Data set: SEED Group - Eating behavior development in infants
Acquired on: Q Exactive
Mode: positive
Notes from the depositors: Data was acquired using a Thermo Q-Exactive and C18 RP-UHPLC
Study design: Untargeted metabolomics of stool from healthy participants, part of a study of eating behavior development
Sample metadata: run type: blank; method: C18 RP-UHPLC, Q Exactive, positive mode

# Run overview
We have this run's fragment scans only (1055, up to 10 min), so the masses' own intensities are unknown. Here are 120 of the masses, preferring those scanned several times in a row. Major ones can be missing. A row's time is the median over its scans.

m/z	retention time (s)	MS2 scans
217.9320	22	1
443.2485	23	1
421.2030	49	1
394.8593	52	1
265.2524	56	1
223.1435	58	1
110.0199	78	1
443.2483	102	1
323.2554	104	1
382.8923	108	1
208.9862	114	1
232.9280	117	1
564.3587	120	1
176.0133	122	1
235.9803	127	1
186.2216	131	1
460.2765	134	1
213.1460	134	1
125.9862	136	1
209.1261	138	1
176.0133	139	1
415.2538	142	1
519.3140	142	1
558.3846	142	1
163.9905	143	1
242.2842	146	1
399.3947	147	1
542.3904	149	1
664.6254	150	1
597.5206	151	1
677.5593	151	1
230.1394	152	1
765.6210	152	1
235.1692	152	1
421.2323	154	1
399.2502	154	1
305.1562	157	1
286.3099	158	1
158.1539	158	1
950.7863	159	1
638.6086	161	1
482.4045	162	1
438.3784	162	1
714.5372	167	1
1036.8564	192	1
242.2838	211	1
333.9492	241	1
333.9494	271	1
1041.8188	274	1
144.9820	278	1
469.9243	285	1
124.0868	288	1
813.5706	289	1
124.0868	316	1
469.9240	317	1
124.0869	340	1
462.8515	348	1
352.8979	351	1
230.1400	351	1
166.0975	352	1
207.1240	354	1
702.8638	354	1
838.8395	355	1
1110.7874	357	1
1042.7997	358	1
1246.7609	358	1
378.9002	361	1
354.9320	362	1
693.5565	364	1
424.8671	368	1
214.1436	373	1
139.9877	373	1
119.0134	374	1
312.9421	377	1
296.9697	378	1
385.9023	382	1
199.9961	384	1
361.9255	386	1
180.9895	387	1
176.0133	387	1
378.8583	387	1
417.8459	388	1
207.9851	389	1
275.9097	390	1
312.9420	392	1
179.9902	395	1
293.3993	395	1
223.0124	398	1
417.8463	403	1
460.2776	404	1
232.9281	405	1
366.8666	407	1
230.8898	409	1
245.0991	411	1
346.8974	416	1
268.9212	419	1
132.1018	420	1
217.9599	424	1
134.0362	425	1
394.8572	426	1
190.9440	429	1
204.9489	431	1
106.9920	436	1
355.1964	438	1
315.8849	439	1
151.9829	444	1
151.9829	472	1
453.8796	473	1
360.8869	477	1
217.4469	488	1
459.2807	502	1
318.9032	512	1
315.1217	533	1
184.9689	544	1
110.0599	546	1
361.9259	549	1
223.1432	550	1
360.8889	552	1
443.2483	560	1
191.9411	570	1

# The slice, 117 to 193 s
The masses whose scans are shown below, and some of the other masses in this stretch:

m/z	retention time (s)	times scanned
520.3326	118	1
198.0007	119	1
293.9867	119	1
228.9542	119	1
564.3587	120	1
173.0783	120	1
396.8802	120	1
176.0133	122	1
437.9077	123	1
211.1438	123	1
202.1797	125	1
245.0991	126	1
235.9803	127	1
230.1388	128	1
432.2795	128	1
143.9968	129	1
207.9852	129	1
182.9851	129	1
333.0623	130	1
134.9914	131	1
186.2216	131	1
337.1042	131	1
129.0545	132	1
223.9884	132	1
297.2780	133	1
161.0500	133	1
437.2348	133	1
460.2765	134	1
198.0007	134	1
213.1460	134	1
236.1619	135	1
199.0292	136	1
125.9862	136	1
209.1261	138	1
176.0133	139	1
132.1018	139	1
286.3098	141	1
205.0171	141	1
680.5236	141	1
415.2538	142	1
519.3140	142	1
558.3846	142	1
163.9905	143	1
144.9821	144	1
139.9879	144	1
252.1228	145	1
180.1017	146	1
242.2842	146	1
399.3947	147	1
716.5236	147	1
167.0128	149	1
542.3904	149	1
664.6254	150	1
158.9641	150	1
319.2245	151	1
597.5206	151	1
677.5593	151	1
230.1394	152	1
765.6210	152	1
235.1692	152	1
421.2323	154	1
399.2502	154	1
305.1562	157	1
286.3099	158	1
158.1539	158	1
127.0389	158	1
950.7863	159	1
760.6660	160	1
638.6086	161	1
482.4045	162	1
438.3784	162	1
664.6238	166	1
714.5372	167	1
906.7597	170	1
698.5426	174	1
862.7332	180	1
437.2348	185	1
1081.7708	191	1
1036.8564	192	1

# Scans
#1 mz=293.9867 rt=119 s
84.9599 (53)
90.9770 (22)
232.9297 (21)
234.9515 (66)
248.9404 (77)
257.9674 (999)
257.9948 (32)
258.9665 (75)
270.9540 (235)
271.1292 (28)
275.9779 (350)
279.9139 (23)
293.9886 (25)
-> Reads as inorganic or metal-containing ion. Confidence 0.80.

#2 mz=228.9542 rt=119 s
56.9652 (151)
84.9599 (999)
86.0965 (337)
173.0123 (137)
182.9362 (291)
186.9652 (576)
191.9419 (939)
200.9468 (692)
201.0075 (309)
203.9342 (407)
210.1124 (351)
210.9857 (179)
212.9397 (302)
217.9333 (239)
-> Reads as inorganic or metal-containing ion. Confidence 0.80.

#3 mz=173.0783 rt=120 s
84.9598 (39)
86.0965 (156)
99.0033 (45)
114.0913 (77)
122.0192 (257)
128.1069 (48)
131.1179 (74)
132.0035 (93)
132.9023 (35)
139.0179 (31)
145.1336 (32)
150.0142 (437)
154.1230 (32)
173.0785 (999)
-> No confident match or formula.

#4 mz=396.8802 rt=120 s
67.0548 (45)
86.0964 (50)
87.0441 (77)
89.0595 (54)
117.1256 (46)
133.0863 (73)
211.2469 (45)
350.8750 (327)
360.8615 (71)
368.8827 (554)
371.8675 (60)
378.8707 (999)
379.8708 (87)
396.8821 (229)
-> Reads as inorganic or metal-containing ion. Confidence 0.80.

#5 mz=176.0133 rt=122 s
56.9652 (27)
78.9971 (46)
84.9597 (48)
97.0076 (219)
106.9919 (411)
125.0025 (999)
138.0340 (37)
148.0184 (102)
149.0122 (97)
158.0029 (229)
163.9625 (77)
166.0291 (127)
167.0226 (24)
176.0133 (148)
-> Reads as calcium adduct ion (CaC6H6N3O+). Confidence 0.83.

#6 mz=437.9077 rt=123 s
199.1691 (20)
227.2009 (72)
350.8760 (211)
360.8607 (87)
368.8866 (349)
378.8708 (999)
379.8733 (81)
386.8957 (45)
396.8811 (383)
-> Reads as inorganic or metal-containing ion. Confidence 0.80.

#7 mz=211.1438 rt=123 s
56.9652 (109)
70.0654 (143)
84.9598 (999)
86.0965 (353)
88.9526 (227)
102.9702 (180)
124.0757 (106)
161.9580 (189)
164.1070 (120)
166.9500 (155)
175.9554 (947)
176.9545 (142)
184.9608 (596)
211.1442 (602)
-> Ion formula C11H19N2O2+; adduct and structure open. This scan alone may not settle the call. Some main peaks are unassigned, so the spectrum may be mixed.

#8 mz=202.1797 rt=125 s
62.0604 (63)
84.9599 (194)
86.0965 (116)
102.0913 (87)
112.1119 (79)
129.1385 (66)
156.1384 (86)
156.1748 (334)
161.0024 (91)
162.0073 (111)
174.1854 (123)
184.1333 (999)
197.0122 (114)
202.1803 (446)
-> C11H24NO2+; most likely C11H23NO2 as [M+H]+. No structure assigned. Some main peaks are unassigned, so the spectrum may be mixed.

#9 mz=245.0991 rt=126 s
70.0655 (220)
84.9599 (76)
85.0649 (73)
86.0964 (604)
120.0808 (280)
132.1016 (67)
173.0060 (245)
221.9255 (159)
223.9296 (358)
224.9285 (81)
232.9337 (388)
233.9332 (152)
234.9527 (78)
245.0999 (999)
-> Small ions: 120.0808 C8H10N+, 86.0964 C5H12N+, 85.0649 C5H9O+. Commonly read as 120.0808 (phenylalanine immonium), 86.0964 (leucine or isoleucine immonium), though other structures fit.

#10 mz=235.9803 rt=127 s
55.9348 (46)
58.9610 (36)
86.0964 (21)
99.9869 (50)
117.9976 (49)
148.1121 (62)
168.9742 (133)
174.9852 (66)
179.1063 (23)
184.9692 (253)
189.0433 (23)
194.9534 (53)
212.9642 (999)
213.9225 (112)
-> Reads as inorganic or metal-containing ion. Confidence 0.80.

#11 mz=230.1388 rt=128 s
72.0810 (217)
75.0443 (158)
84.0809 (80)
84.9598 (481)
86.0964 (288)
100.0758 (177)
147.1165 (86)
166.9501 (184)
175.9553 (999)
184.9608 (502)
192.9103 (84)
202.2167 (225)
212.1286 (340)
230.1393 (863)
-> Ion formula probably C11H20NO4+. This scan alone may not settle the call.

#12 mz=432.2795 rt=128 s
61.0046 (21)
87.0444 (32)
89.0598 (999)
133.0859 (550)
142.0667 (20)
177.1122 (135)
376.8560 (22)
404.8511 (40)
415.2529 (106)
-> Likely Nonaethylene glycol, OCCOCCOCCOCCOCCOCCOCCOCCOCCO (C18H38O10, [M+NH4]+). Confidence 0.87. Likely class: Organooxygen compounds.
Possible structures for C18H38O10 [M+NH4]+ (probability):
- Nonaethylene glycol, OCCOCCOCCOCCOCCOCCOCCOCCOCCO, p=0.87
- something else, p=0.13
Peaks:
- 89.0598 = C4H9O2+ (*CCOCCO)
- 133.0859 = C6H13O3+ (*CCOCCOCCO)
- 177.1122 = C8H17O4+ (*CCOCCOCCOCCO)
- 415.2529 = C18H39O10+ (NH3 lost)

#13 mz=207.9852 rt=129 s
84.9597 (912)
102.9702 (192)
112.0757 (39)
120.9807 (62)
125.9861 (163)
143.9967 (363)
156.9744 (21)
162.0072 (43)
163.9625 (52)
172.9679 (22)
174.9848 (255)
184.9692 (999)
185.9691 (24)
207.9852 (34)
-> Reads as inorganic or metal-containing ion. Confidence 0.80.

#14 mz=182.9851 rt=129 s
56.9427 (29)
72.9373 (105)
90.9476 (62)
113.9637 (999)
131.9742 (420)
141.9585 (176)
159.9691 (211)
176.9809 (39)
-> Reads as inorganic or metal-containing ion. Confidence 0.80.

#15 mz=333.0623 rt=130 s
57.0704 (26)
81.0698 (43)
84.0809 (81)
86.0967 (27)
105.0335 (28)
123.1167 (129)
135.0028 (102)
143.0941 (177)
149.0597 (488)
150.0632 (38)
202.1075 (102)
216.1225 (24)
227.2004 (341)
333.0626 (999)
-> Ion formula C12H14N4NaO4S+; adduct and structure open. Another ion of the same compound would help confirm this.

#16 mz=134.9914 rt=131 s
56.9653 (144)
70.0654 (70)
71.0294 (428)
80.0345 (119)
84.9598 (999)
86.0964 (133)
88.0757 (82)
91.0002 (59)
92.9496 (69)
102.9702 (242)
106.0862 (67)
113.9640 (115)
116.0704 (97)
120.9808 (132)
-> Reads as inorganic or metal-containing ion. This scan alone may not settle the call. Confidence 0.78.

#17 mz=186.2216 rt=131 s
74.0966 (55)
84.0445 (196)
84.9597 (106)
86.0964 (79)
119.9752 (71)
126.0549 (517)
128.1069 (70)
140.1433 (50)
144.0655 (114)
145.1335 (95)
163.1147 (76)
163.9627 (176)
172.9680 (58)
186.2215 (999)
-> Ion formula probably C12H28N+. Some main peaks are unassigned, so the spectrum may be mixed.

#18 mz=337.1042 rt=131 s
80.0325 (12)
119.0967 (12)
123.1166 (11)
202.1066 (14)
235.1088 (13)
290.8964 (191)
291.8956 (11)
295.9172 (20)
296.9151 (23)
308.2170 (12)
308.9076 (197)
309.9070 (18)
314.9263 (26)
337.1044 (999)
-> Ion formula C18H18NaO5+; adduct and structure open. Another ion of the same compound would help confirm this.

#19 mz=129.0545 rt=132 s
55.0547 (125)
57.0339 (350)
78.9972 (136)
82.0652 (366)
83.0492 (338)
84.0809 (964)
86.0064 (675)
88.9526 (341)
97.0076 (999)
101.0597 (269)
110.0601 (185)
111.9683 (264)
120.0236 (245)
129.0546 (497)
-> Neutral losses: CO to 101.0597, CH2O2 to 83.0492, C2H2O3 to 55.0547. Small ions: 101.0597 C5H9O2+, 83.0492 C5H7O+, 57.0339 C3H5O+, 55.0547 C4H7+.

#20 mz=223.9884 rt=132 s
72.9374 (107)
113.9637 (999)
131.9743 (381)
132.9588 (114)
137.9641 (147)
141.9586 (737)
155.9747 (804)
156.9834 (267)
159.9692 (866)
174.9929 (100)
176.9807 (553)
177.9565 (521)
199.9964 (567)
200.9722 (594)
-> Reads as inorganic or metal-containing ion. Confidence 0.80.

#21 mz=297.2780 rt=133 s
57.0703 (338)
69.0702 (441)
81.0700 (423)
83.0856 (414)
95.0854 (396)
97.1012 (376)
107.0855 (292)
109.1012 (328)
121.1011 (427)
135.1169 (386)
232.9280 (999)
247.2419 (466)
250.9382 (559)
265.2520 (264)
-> Ion formula C19H37O2+; adduct and structure open. Confidence 0.93.
Peaks:
- 57.0703 = C4H9+
- 69.0702 = C5H9+
- 81.0700 = C6H9+
- 83.0856 = C6H11+
- 95.0854 = C7H11+
- 97.1012 = C7H13+
- 107.0855 = C8H11+
- 109.1012 = C8H13+ (C11H24O2 lost)
- 121.1011 = C9H13+
- 135.1169 = C10H15+
- 247.2419 = C18H31+
- 265.2520 = C18H33O+ (CH4O lost)

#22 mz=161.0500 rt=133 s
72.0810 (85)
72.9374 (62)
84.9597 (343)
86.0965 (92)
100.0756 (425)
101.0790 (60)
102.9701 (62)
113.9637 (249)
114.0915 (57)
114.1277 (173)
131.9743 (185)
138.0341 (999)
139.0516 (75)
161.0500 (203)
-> Small ions: 100.0756 C5H10NO+.

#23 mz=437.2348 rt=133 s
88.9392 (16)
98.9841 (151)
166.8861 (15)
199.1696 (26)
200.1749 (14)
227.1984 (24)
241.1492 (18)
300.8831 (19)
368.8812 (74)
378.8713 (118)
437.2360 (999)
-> Ion formula C18H38NaO10+; adduct and structure open. Another ion of the same compound would help confirm this.

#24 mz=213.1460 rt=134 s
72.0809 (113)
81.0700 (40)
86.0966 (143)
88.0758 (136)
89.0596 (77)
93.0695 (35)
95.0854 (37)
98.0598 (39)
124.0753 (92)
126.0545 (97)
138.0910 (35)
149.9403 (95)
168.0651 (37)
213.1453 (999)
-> Small ions: 89.0596 C4H9O2+. Commonly read as 89.0596 (polyethylene glycol unit), though other structures fit.

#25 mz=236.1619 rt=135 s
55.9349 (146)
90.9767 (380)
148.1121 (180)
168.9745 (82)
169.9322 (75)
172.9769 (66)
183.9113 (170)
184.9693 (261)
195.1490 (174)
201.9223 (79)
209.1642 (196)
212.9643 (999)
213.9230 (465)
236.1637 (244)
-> No annotation.

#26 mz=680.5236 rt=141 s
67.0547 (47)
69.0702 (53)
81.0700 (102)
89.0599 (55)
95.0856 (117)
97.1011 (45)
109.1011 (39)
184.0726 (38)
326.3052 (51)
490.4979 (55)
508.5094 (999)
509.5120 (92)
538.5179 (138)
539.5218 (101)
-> Small ions: 95.0856 C7H11+, 89.0599 C4H9O2+, 81.0700 C6H9+, 69.0702 C5H9+. Tentative formulas, best first: C43H70NO5+, score 0.39.

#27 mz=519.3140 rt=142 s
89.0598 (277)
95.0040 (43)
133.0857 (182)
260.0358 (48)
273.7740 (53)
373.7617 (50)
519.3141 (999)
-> [M+Na]+ of C24H48O10; best candidate, uncertain: CCCCCCCC(=O)OCCOCCOCCOCCOCCOCCOCCOCCO. Another ion of the same compound would help confirm this. Confidence 0.62.
Peaks:
- 89.0598 = C4H9O2+
- 133.0857 = C6H13O3+
- 519.3141 = C24H48NaO10+ (precursor)

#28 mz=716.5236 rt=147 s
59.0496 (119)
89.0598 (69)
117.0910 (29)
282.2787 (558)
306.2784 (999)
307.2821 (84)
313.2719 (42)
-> [M+H]+ of C39H74NO8P; a weak lead is LNAPE 16:0/N-18:2, CCCCCC=CCC=CCCCCCCCC(=O)NCCOP(=O)(O)OCC(O)COC(=O)CCCCCCCCCCCCCCC or something close to it. Confidence 0.60. Likely class: Glycerophospholipids.
Peaks:
- 59.0496 = C3H7O+
- 282.2787 = C18H36NO+
- 306.2784 = C20H36NO+

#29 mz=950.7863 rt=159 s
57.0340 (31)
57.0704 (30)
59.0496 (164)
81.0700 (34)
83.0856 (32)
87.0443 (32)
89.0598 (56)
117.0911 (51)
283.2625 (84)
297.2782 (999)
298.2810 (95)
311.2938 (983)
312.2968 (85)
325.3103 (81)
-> Small ions: 117.0911 C6H13O2+, 89.0598 C4H9O2+, 59.0496 C3H7O+.

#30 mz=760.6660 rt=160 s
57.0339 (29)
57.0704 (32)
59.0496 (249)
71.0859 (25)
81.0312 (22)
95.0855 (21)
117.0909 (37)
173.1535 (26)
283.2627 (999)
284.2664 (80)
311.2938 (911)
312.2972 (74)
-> C44H90NO8+; most likely C44H86O8 as [M+NH4]+. No structure assigned. Confidence 0.90. Likely class: Glycerolipids.
Possible structures for C44H86O8 [M+NH4]+ (probability):
- CCCCCCCCCCCCCCCCCC(=O)OCCOCCOCCOCCOCCOC(=O)CCCCCCCCCCCCCCC, p=0.60
- something else, p=0.40
Peaks:
- 59.0496 = C3H7O+
- 283.2627 = C18H35O2+
- 311.2938 = C20H39O2+

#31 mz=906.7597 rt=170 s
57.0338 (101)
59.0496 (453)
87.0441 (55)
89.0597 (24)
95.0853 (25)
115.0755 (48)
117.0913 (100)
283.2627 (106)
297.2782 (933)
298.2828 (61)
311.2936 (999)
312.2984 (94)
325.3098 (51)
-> Small ions: 117.0913 C6H13O2+, 87.0441 C4H7O2+, 59.0496 C3H7O+, 57.0338 C3H5O+.

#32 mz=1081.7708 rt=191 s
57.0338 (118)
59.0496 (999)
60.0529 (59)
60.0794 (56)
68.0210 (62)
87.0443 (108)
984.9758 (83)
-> Small ions: 87.0443 C4H7O2+, 59.0496 C3H7O+, 57.0338 C3H5O+.

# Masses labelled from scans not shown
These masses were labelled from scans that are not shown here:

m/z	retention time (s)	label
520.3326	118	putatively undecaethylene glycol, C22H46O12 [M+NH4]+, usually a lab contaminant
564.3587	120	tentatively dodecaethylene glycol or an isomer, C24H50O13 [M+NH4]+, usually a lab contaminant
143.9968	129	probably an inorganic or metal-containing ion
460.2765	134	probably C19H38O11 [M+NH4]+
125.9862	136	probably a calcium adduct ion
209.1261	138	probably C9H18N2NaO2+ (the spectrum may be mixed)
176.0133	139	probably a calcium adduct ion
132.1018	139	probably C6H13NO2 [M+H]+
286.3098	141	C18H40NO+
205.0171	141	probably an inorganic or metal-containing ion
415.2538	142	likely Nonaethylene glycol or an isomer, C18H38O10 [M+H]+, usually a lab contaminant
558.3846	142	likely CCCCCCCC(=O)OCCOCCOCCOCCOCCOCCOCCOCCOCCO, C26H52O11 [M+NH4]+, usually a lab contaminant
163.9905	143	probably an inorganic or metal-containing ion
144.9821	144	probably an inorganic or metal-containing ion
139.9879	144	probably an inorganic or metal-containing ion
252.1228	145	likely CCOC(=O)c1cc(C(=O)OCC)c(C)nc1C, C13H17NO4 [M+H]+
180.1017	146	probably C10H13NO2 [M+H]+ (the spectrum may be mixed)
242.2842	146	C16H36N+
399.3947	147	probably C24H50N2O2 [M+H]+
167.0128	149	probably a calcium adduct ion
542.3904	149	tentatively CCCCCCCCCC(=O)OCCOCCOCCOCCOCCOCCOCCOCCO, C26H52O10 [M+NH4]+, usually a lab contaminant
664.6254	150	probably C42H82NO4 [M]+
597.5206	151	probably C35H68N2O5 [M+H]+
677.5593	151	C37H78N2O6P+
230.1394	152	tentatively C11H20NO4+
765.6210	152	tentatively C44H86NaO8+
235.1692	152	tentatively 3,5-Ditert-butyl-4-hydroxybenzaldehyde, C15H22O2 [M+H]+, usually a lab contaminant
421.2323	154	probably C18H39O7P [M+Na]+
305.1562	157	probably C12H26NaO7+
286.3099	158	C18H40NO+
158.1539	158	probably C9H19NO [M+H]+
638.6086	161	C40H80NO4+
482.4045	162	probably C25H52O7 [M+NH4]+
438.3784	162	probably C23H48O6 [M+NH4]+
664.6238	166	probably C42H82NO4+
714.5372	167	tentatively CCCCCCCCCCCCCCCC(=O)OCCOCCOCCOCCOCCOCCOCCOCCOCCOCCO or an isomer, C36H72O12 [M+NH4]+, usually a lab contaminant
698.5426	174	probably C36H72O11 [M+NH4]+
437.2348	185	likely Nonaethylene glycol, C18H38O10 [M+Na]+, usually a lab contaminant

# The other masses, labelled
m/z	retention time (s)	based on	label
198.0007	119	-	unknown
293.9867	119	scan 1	probably an inorganic or metal-containing ion
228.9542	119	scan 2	probably an inorganic or metal-containing ion
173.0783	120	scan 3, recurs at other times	unknown (perhaps background, or a peak's tail)
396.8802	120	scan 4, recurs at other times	probably an inorganic or metal-containing ion (perhaps background, or a peak's tail)
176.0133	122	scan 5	probably a calcium adduct ion
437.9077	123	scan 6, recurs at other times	probably an inorganic or metal-containing ion (perhaps background, or a peak's tail)
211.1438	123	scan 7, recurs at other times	probably C11H19N2O2+ (the spectrum may be mixed) (perhaps background, or a peak's tail)
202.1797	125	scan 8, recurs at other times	probably C11H23NO2 [M+H]+ (the spectrum may be mixed) (perhaps background, or a peak's tail)
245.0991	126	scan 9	unknown
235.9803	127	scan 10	probably an inorganic or metal-containing ion
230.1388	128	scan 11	tentatively C11H20NO4+
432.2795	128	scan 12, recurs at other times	likely Nonaethylene glycol, C18H38O10 [M+NH4]+, usually a lab contaminant (perhaps background, or a peak's tail)
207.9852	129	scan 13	probably an inorganic or metal-containing ion
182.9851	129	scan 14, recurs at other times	probably an inorganic or metal-containing ion (perhaps background, or a peak's tail)
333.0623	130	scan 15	probably C12H14N4NaO4S+
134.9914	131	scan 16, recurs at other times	probably an inorganic or metal-containing ion (perhaps background, or a peak's tail)
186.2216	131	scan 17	tentatively C12H28N+ (the spectrum may be mixed)
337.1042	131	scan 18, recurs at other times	probably C18H18NaO5+ (perhaps background, or a peak's tail)
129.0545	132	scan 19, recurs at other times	unknown (perhaps background, or a peak's tail)
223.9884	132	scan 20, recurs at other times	probably an inorganic or metal-containing ion (perhaps background, or a peak's tail)
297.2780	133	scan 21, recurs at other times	C19H37O2+ (perhaps background, or a peak's tail)
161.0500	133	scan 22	unknown
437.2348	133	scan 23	probably C18H38NaO10+
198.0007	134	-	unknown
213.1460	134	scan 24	unknown
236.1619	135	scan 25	unknown
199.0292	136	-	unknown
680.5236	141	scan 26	unknown
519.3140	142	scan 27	tentatively CCCCCCCC(=O)OCCOCCOCCOCCOCCOCCOCCOCCO, C24H48O10 [M+Na]+, usually a lab contaminant
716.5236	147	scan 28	tentatively LNAPE 16:0/N-18:2 or an isomer, C39H74NO8P [M+H]+
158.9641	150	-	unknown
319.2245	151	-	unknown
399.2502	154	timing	probably [M+H]+ of the molecule that gives 421.2323 (C18H39O7P)
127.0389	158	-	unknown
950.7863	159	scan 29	unknown
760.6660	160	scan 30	probably C44H86O8 [M+NH4]+
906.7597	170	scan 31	unknown
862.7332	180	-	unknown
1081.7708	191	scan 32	unknown
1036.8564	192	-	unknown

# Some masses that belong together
- At 154 s, 2 masses probably come from one molecule, C18H39O7P: 421.2323 [M+Na]+ and 399.2502 [M+H]+.